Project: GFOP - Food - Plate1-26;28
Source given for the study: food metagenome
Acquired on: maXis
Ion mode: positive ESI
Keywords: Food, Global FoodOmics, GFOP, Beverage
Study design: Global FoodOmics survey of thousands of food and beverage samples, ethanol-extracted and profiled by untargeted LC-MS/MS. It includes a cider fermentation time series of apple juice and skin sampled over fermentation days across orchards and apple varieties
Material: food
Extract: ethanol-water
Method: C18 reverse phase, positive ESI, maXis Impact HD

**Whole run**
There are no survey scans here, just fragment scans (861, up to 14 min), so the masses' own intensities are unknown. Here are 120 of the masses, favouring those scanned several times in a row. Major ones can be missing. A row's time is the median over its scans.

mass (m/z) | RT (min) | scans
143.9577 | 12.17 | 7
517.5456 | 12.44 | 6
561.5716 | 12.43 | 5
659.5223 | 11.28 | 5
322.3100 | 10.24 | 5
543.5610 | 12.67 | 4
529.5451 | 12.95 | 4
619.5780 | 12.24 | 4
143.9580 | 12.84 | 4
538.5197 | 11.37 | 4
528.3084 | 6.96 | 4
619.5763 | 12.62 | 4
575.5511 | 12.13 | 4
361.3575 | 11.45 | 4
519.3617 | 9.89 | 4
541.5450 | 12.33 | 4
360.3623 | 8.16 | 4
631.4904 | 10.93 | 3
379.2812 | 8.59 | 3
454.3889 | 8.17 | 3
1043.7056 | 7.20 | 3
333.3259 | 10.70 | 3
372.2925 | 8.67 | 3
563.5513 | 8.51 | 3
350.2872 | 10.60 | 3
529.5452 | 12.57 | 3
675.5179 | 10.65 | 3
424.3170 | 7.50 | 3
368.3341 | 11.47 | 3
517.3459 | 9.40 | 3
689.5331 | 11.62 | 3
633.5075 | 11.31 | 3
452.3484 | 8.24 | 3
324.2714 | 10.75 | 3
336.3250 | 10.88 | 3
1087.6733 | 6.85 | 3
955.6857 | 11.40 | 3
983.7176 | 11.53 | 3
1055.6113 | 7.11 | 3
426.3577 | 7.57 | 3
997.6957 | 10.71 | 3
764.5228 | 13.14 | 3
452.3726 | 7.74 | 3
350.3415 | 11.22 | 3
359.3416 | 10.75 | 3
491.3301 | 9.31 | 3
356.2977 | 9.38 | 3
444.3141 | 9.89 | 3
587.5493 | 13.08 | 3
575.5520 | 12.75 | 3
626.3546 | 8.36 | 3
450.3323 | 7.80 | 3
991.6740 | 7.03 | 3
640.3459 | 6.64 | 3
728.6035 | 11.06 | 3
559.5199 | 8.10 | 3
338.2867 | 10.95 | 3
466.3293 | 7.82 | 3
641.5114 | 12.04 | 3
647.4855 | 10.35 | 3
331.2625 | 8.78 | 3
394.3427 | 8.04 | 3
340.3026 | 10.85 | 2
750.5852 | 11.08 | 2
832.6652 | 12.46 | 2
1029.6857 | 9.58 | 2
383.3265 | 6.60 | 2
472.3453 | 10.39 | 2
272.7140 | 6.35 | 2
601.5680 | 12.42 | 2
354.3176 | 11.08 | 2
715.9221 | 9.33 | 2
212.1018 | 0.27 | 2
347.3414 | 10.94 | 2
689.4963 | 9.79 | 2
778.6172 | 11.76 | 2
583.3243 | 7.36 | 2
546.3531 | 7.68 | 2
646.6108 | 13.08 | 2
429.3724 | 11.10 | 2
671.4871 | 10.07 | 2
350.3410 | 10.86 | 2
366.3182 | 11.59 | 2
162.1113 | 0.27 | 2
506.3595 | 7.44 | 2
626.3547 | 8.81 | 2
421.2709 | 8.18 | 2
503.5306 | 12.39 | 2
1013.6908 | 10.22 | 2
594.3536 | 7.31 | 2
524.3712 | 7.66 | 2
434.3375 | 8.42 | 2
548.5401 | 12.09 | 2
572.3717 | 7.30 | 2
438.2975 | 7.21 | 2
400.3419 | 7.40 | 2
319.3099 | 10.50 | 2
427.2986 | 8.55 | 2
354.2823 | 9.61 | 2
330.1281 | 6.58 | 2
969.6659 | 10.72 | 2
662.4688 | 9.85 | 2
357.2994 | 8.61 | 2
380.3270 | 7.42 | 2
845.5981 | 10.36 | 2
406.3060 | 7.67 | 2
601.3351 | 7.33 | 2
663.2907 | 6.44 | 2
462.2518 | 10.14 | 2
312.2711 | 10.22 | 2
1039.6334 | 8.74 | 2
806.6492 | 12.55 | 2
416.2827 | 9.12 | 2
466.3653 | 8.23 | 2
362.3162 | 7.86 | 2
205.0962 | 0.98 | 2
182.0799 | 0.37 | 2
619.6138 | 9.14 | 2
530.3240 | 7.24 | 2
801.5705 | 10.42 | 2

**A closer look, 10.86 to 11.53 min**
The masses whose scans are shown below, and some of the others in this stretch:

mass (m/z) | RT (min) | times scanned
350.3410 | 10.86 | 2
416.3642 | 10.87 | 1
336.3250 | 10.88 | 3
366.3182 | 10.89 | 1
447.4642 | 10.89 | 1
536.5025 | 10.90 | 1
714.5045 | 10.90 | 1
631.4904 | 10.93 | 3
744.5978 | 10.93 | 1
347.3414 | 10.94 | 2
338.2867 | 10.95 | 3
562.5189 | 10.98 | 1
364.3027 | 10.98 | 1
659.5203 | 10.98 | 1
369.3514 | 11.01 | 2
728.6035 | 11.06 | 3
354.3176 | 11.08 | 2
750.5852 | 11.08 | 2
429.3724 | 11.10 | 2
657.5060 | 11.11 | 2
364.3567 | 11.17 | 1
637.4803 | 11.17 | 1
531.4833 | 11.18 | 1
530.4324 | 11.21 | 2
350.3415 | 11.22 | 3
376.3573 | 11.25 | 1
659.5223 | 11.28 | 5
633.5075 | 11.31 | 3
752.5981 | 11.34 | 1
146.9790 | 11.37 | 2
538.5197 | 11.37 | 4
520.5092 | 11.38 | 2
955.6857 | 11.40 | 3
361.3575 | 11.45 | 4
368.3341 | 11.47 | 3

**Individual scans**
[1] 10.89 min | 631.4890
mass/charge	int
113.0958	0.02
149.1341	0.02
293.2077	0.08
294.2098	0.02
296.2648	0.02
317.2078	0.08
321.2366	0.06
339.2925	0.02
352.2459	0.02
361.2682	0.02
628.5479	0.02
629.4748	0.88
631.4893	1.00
Best ion formula, uncertain: C37H68NaO6+. This scan alone may not settle the call.

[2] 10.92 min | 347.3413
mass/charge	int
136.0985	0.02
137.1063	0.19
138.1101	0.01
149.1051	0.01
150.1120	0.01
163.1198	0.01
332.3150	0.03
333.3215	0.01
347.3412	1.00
Best ion formula, uncertain: C23H43N2+.
Annotated peaks: 347.3412 C23H43N2+ (precursor); 332.3150 C22H40N2+•; 137.1063 C8H13N2+; 136.0985 C8H12N2+•

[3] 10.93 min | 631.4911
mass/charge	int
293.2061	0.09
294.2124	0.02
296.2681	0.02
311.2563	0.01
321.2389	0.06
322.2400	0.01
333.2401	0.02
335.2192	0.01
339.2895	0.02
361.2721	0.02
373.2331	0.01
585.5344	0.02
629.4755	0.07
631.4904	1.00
Best ion formula, uncertain: C37H68NaO6+.
Annotated peaks: 631.4904 C37H68NaO6+ (precursor); 373.2331 C21H34NaO4+; 361.2721 C23H37O3+; 335.2192 C20H31O4+; 333.2401 C21H33O3+; 311.2563 C19H35O3+; 293.2061 C16H30NaO3+

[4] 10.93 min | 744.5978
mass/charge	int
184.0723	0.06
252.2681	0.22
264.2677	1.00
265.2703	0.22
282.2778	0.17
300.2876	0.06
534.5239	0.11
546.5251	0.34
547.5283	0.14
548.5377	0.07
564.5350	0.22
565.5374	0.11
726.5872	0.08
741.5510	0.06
A weak lead: HexCer 36:1;O3, C42H81NO9, [M+H]+.
Annotated peaks: 726.5872 C42H80NO8+ loss of H2O; 548.5377 C36H70NO2+; 534.5239 C35H68NO2+; 300.2876 C18H38NO2+; 282.2778 C18H36NO+; 264.2677 C18H34N+; 252.2681 C17H34N+

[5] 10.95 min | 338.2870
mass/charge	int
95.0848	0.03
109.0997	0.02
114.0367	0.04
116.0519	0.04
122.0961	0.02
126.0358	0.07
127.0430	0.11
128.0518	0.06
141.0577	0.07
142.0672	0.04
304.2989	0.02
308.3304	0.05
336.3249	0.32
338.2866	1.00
Low-mass fragments fit 122.0961 C8H12N+, 109.0997 C8H13+, 95.0848 C7H11+. No confident formula. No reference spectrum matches.

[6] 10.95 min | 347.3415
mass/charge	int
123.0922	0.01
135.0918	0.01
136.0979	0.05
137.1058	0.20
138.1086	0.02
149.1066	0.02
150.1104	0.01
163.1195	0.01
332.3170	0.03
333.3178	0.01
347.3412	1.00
Best ion formula, uncertain: C23H43N2+.
Annotated peaks: 347.3412 C23H43N2+ (precursor); 332.3170 C22H40N2+•; 149.1066 C9H13N2+; 137.1058 C8H13N2+; 136.0979 C8H12N2+•

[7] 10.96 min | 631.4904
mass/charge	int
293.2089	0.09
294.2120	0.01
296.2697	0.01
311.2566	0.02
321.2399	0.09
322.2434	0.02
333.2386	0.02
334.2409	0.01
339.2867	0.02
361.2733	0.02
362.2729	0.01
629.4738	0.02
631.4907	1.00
Best ion formula, uncertain: C37H68NaO6+.
Annotated peaks: 631.4907 C37H68NaO6+ (precursor); 361.2733 C23H37O3+; 333.2386 C19H34NaO3+; 321.2399 C20H33O3+; 311.2566 C19H35O3+; 293.2089 C18H29O3+

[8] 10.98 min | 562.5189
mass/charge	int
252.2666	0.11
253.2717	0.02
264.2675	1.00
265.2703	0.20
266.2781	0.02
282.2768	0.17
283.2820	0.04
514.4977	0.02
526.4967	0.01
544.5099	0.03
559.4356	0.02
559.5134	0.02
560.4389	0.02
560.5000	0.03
Cer 18:1;O2/18:2, C36H67NO3, [M+H]+; ceramide by its class-specific fragments. Double-bond positions are not determined.
Annotated peaks: 282.2768 C18H36NO+; 264.2675 C18H34N+; 252.2666 C17H34N+

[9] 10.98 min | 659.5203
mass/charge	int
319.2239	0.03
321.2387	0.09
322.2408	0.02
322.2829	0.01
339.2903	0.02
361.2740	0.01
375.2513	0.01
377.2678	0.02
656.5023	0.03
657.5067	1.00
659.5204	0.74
Ion formula C39H72NaO6+; adduct and structure open. This scan alone may not settle the call.

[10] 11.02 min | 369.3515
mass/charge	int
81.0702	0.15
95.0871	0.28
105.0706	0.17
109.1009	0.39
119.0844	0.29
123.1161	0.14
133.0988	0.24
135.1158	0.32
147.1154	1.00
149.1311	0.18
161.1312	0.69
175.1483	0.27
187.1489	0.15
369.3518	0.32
Ion formula C27H45+; adduct and structure open. Likely class: Steroids and steroid derivatives.
Annotated peaks: 369.3518 C27H45+ (precursor); 161.1312 C12H17+; 149.1311 C11H17+; 147.1154 C11H15+; 135.1158 C10H15+; 123.1161 C9H15+; 119.0844 C9H11+; 109.1009 C8H13+; 81.0702 C6H9+

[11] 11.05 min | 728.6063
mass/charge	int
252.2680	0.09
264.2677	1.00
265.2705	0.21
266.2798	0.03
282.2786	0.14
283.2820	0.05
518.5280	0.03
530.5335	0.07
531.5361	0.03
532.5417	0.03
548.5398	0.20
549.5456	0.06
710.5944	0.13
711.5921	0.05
Fragments are those of a hexosylceramide. Mass fits HexCer 18:1;O2/18:0, C42H81NO8, as [M+H]+.
Annotated peaks: 548.5398 C36H70NO2+; 282.2786 C18H36NO+; 264.2677 C18H34N+; 252.2680 C17H34N+

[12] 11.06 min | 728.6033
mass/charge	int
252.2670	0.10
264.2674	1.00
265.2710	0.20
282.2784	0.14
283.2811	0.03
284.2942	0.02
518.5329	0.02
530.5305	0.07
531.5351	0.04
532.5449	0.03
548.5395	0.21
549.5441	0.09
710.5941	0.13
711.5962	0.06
Lipid: HexCer 18:1;O2/18:0 (C42H81NO8, [M+H]+).
Annotated peaks: 548.5395 C36H70NO2+; 282.2784 C18H36NO+; 264.2674 C18H34N+; 252.2670 C17H34N+

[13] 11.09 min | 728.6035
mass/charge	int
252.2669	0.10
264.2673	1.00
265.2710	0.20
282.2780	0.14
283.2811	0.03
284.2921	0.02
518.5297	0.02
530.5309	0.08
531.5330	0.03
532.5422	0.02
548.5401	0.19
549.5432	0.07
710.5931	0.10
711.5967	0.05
Level 3: HexCer 18:1;O2/18:0 | C42H81NO8 | [M+H]+. Double-bond positions are not determined.
Annotated peaks: 282.2780 C18H36NO+; 264.2673 C18H34N+; 252.2669 C17H34N+

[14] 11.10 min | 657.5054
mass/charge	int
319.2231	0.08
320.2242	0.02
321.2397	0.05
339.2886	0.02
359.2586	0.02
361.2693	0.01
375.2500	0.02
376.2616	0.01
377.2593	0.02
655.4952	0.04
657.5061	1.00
Likely formula C39H70O6 ([M+Na]+, ion C39H70NaO6+).
Annotated peaks: 657.5061 C39H70NaO6+ (precursor); 361.2693 C21H38NaO3+; 339.2886 C21H39O3+; 319.2231 C18H32NaO3+

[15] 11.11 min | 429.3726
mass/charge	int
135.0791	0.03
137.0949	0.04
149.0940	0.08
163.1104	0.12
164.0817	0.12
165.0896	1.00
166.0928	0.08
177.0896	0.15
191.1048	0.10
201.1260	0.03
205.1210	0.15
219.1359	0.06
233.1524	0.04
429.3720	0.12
Ion formula C29H49O2+; adduct and structure open.
Annotated peaks: 429.3720 C29H49O2+ (precursor); 219.1359 C14H19O2+; 205.1210 C13H17O2+; 191.1048 C12H15O2+; 177.0896 C11H13O2+; 165.0896 C10H13O2+; 164.0817 C10H12O2+•; 163.1104 C11H15O+; 137.0949 C9H13O+

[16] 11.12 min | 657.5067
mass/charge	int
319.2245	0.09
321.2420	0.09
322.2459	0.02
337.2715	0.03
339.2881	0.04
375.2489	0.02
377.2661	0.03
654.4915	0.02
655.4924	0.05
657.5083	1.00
Tentative formulas, best first: C41H69O6+ 0.42. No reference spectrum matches.

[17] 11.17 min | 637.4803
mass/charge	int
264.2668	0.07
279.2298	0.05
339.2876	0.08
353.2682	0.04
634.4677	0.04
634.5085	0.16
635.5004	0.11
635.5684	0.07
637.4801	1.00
Best ion formula, uncertain: C39H66NaO5+. This scan alone may not settle the call.

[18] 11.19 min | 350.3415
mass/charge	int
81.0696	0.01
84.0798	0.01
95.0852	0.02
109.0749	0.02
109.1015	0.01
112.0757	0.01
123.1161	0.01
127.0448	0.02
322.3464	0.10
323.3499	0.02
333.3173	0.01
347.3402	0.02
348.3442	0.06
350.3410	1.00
Likely formula C23H43NO ([M+H]+, ion C23H44NO+).
Annotated peaks: 350.3410 C23H44NO+ (precursor); 322.3464 C22H44N+ loss of CO; 123.1161 C9H15+; 112.0757 C6H10NO+; 109.1015 C8H13+; 95.0852 C7H11+; 84.0798 C5H10N+; 81.0696 C6H9+

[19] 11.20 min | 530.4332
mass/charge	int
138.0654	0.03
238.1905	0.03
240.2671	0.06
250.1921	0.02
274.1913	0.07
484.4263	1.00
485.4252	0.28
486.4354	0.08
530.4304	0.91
Best ion formula, uncertain: C32H61KNO2+. This ion alone may not settle the call.
Annotated peaks: 530.4304 C32H61KNO2+ (precursor); 484.4263 C31H59KN+ loss of CH2O2; 274.1913 C16H29KN+; 240.2671 C16H34N+

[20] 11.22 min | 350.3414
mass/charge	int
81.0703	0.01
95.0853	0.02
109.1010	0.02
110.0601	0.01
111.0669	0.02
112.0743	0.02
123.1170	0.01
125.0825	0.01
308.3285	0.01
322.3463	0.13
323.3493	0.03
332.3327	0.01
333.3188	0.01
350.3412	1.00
Likely formula C23H43NO ([M+H]+, ion C23H44NO+).
Annotated peaks: 350.3412 C23H44NO+ (precursor); 322.3463 C22H44N+ loss of CO; 308.3285 C21H42N+ loss of C2H2O; 123.1170 C9H15+; 112.0743 C6H10NO+; 110.0601 C6H8NO+; 109.1010 C8H13+; 95.0853 C7H11+; 81.0703 C6H9+

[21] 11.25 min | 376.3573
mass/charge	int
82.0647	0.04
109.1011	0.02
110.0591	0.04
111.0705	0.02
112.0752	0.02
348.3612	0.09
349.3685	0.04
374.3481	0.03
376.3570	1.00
Ion formula C25H46NO+; adduct and structure open.
Annotated peaks: 376.3570 C25H46NO+ (precursor); 348.3612 C24H46N+ loss of CO; 112.0752 C6H10NO+; 110.0591 C6H8NO+; 109.1011 C8H13+; 82.0647 C5H8N+
Ranked candidates for C25H45NO [M+H]+: 5-icosyl-1H-pyrrole-2-carbaldehyde, CCCCCCCCCCCCCCCCCCCCc1ccc(C=O)[nH]1, p=16%; 3-icosyl-1H-pyrrole-2-carbaldehyde, CCCCCCCCCCCCCCCCCCCCc1cc[nH]c1C=O, p=12%; 4-nonadecoxyaniline, CCCCCCCCCCCCCCCCCCCOc1ccc(N)cc1, p=4%; not listed, p=68%

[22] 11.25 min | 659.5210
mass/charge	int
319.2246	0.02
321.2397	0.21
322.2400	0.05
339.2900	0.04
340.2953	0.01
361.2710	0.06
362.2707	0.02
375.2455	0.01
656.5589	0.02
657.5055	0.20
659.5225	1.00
Likely formula C39H72O6 ([M+Na]+, ion C39H72NaO6+).

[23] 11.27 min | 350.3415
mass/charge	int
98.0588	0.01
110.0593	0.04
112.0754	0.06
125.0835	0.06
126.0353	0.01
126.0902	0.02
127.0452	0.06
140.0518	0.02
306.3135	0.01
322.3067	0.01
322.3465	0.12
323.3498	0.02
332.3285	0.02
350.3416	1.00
Ion formula C23H44NO+; adduct and structure open.
Annotated peaks: 350.3416 C23H44NO+ (precursor); 332.3285 C23H42N+ loss of H2O; 322.3465 C22H44N+ loss of CO; 306.3135 C21H40N+ loss of C2H4O; 126.0902 C7H12NO+; 112.0754 C6H10NO+; 110.0593 C6H8NO+; 98.0588 C5H8NO+

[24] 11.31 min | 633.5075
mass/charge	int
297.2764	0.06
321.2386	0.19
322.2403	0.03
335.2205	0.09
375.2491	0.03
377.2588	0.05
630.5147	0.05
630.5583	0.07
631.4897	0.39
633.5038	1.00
Best ion formula, uncertain: C37H70NaO6+. This scan alone may not settle the call.

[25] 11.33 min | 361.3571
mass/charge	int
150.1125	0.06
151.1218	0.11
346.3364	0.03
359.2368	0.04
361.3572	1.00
Best ion formula, uncertain: C24H45N2+. This scan alone may not settle the call.

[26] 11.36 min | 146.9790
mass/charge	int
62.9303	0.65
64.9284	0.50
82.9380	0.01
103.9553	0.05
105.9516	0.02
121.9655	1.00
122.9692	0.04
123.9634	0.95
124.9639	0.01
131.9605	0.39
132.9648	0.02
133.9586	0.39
Likely inorganic or metal-containing ion.

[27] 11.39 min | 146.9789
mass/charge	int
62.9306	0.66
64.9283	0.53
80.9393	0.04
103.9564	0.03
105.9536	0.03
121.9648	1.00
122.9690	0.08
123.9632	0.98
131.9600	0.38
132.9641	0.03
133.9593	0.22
Likely inorganic or metal-containing ion.

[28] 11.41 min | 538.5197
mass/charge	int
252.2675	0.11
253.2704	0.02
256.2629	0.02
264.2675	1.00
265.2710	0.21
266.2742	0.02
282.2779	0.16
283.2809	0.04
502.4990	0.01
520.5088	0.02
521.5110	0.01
The fragments point to ceramide: Cer 18:1;O2/16:0, C34H67NO3, [M+H]+.
Annotated peaks: 282.2779 C18H36NO+; 264.2675 C18H34N+; 252.2675 C17H34N+

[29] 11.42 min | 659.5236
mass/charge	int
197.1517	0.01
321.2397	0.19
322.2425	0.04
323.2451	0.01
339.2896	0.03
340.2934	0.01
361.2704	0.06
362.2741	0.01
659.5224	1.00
Likely formula C39H72O6 ([M+Na]+, ion C39H72NaO6+).
Ranked candidates for C39H72O6 [M+Na]+: CCCCCCC(O)CC=CCCCCCCCC(=O)OCCCOC(=O)CCCCCCCC=CCC(O)CCCCCC, p=11%; CCCCCCC(O)CC=CCCCCCCCC(=O)OCC(C)OC(=O)CCCCCCCC=CCC(O)CCCCCC, p=6%; not listed, p=83%

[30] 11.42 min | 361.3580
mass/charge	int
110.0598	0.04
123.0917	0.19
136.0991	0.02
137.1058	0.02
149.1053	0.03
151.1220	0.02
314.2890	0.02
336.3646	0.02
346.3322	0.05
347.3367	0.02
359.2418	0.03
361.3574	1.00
Likely formula C24H45N2 ([M]+, ion C24H45N2+). This scan alone may not settle the call.
Annotated peaks: 361.3574 C24H45N2+ (precursor); 346.3322 C23H42N2+•; 151.1220 C9H15N2+; 137.1058 C8H13N2+; 136.0991 C8H12N2+•; 123.0917 C7H11N2+
Ranked candidates for C24H45N2 [M]+: CCCCCCCCCCCCCCCCC[n+]1ccc(N(C)C)cc1 (in silico), p=16%; not listed, p=84%

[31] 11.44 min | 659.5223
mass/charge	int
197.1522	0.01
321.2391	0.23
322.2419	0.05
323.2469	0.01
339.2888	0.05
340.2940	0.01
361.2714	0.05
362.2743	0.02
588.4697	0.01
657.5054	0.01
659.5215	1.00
Likely formula C39H72O6 ([M+Na]+, ion C39H72NaO6+).
Annotated peaks: 659.5215 C39H72NaO6+ (precursor); 361.2714 C23H37O3+; 339.2888 C21H39O3+
Ranked candidates for C39H72O6 [M+Na]+: CCCCCCC(O)CC=CCCCCCCCC(=O)OCCCOC(=O)CCCCCCCC=CCC(O)CCCCCC, p=21%; CCCCCCC(O)CC=CCCCCCCCC(=O)OCC(C)OC(=O)CCCCCCCC=CCC(O)CCCCCC, p=19%; CCCCCCCCC1OC1CCCCCCCC(=O)OCC(C)OC(=O)CCCCCCCC1OC1CCCCCCCC, p=5%; not listed, p=55%

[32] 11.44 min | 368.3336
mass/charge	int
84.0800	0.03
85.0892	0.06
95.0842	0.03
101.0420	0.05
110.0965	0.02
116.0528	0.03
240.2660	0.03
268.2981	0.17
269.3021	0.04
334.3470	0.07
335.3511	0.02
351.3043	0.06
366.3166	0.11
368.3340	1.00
Precursor loses NH3 to 351.3043. Low-mass fragments fit 110.0965 C7H12N+, 95.0842 C7H11+, 84.0800 C5H10N+. No confident formula. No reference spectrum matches.

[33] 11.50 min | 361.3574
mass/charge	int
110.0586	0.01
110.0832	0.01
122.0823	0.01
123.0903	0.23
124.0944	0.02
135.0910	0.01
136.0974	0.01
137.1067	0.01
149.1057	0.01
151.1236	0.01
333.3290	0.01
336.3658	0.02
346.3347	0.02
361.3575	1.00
Low-mass fragments fit 149.1057 C9H13N2+, 135.0910 C8H11N2+, 123.0903 C7H11N2+. Tentative formulas, best first: C24H45N2+ 0.38. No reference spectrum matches.

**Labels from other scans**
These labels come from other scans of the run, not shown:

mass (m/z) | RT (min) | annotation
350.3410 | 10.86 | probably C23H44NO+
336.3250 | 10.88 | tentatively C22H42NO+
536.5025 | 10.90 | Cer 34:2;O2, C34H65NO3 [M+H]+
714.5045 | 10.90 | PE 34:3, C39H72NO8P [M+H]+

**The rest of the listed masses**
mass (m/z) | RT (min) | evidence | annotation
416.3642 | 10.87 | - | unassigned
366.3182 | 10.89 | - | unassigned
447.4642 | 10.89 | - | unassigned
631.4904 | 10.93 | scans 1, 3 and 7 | tentatively C37H68NaO6+
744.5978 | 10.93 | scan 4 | tentatively HexCer 36:1;O3, C42H81NO9 [M+H]+
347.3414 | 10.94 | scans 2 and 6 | tentatively C23H43N2+
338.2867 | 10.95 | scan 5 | unassigned
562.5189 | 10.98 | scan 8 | Cer 18:1;O2/18:2, C36H67NO3 [M+H]+
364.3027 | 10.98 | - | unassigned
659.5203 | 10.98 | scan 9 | probably C39H72NaO6+
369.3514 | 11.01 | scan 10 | C27H45+
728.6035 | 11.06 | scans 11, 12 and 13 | HexCer 18:1;O2/18:0, C42H81NO8 [M+H]+
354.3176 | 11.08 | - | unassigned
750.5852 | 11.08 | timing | probably [M+Na]+ of the molecule that gives 728.6035 (HexCer 18:1;O2/18:0)
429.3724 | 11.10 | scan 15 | C29H49O2+
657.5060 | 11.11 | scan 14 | probably C39H70O6 [M+Na]+
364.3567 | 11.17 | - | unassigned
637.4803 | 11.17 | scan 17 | tentatively C39H66NaO5+
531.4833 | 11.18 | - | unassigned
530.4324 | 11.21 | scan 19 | tentatively C32H61KNO2+
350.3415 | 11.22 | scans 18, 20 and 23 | probably C23H43NO [M+H]+
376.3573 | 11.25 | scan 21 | C25H46NO+
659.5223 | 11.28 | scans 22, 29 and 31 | probably C39H72O6 [M+Na]+
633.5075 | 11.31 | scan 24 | tentatively C37H70NaO6+
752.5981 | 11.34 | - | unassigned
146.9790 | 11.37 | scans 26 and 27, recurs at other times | probably an inorganic or metal-containing ion (perhaps background, or a peak's tail)
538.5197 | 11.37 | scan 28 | Cer 18:1;O2/16:0, C34H67NO3 [M+H]+
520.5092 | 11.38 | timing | probably [M+H-H2O]+ of the molecule that gives 538.5197 (Cer 18:1;O2/16:0)
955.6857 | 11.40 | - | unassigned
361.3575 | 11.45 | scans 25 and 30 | probably C24H45N2 [M]+
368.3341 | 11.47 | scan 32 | unassigned

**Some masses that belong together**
- At 11.06 min, 2 masses probably come from one molecule, HexCer 18:1;O2/18:0 (C42H81NO8): 728.6035 [M+H]+ and 750.5852 [M+Na]+.
- At 11.37 min, 2 masses probably come from one molecule, Cer 18:1;O2/16:0 (C34H67NO3): 538.5197 [M+H]+ and 520.5092 [M+H-H2O]+.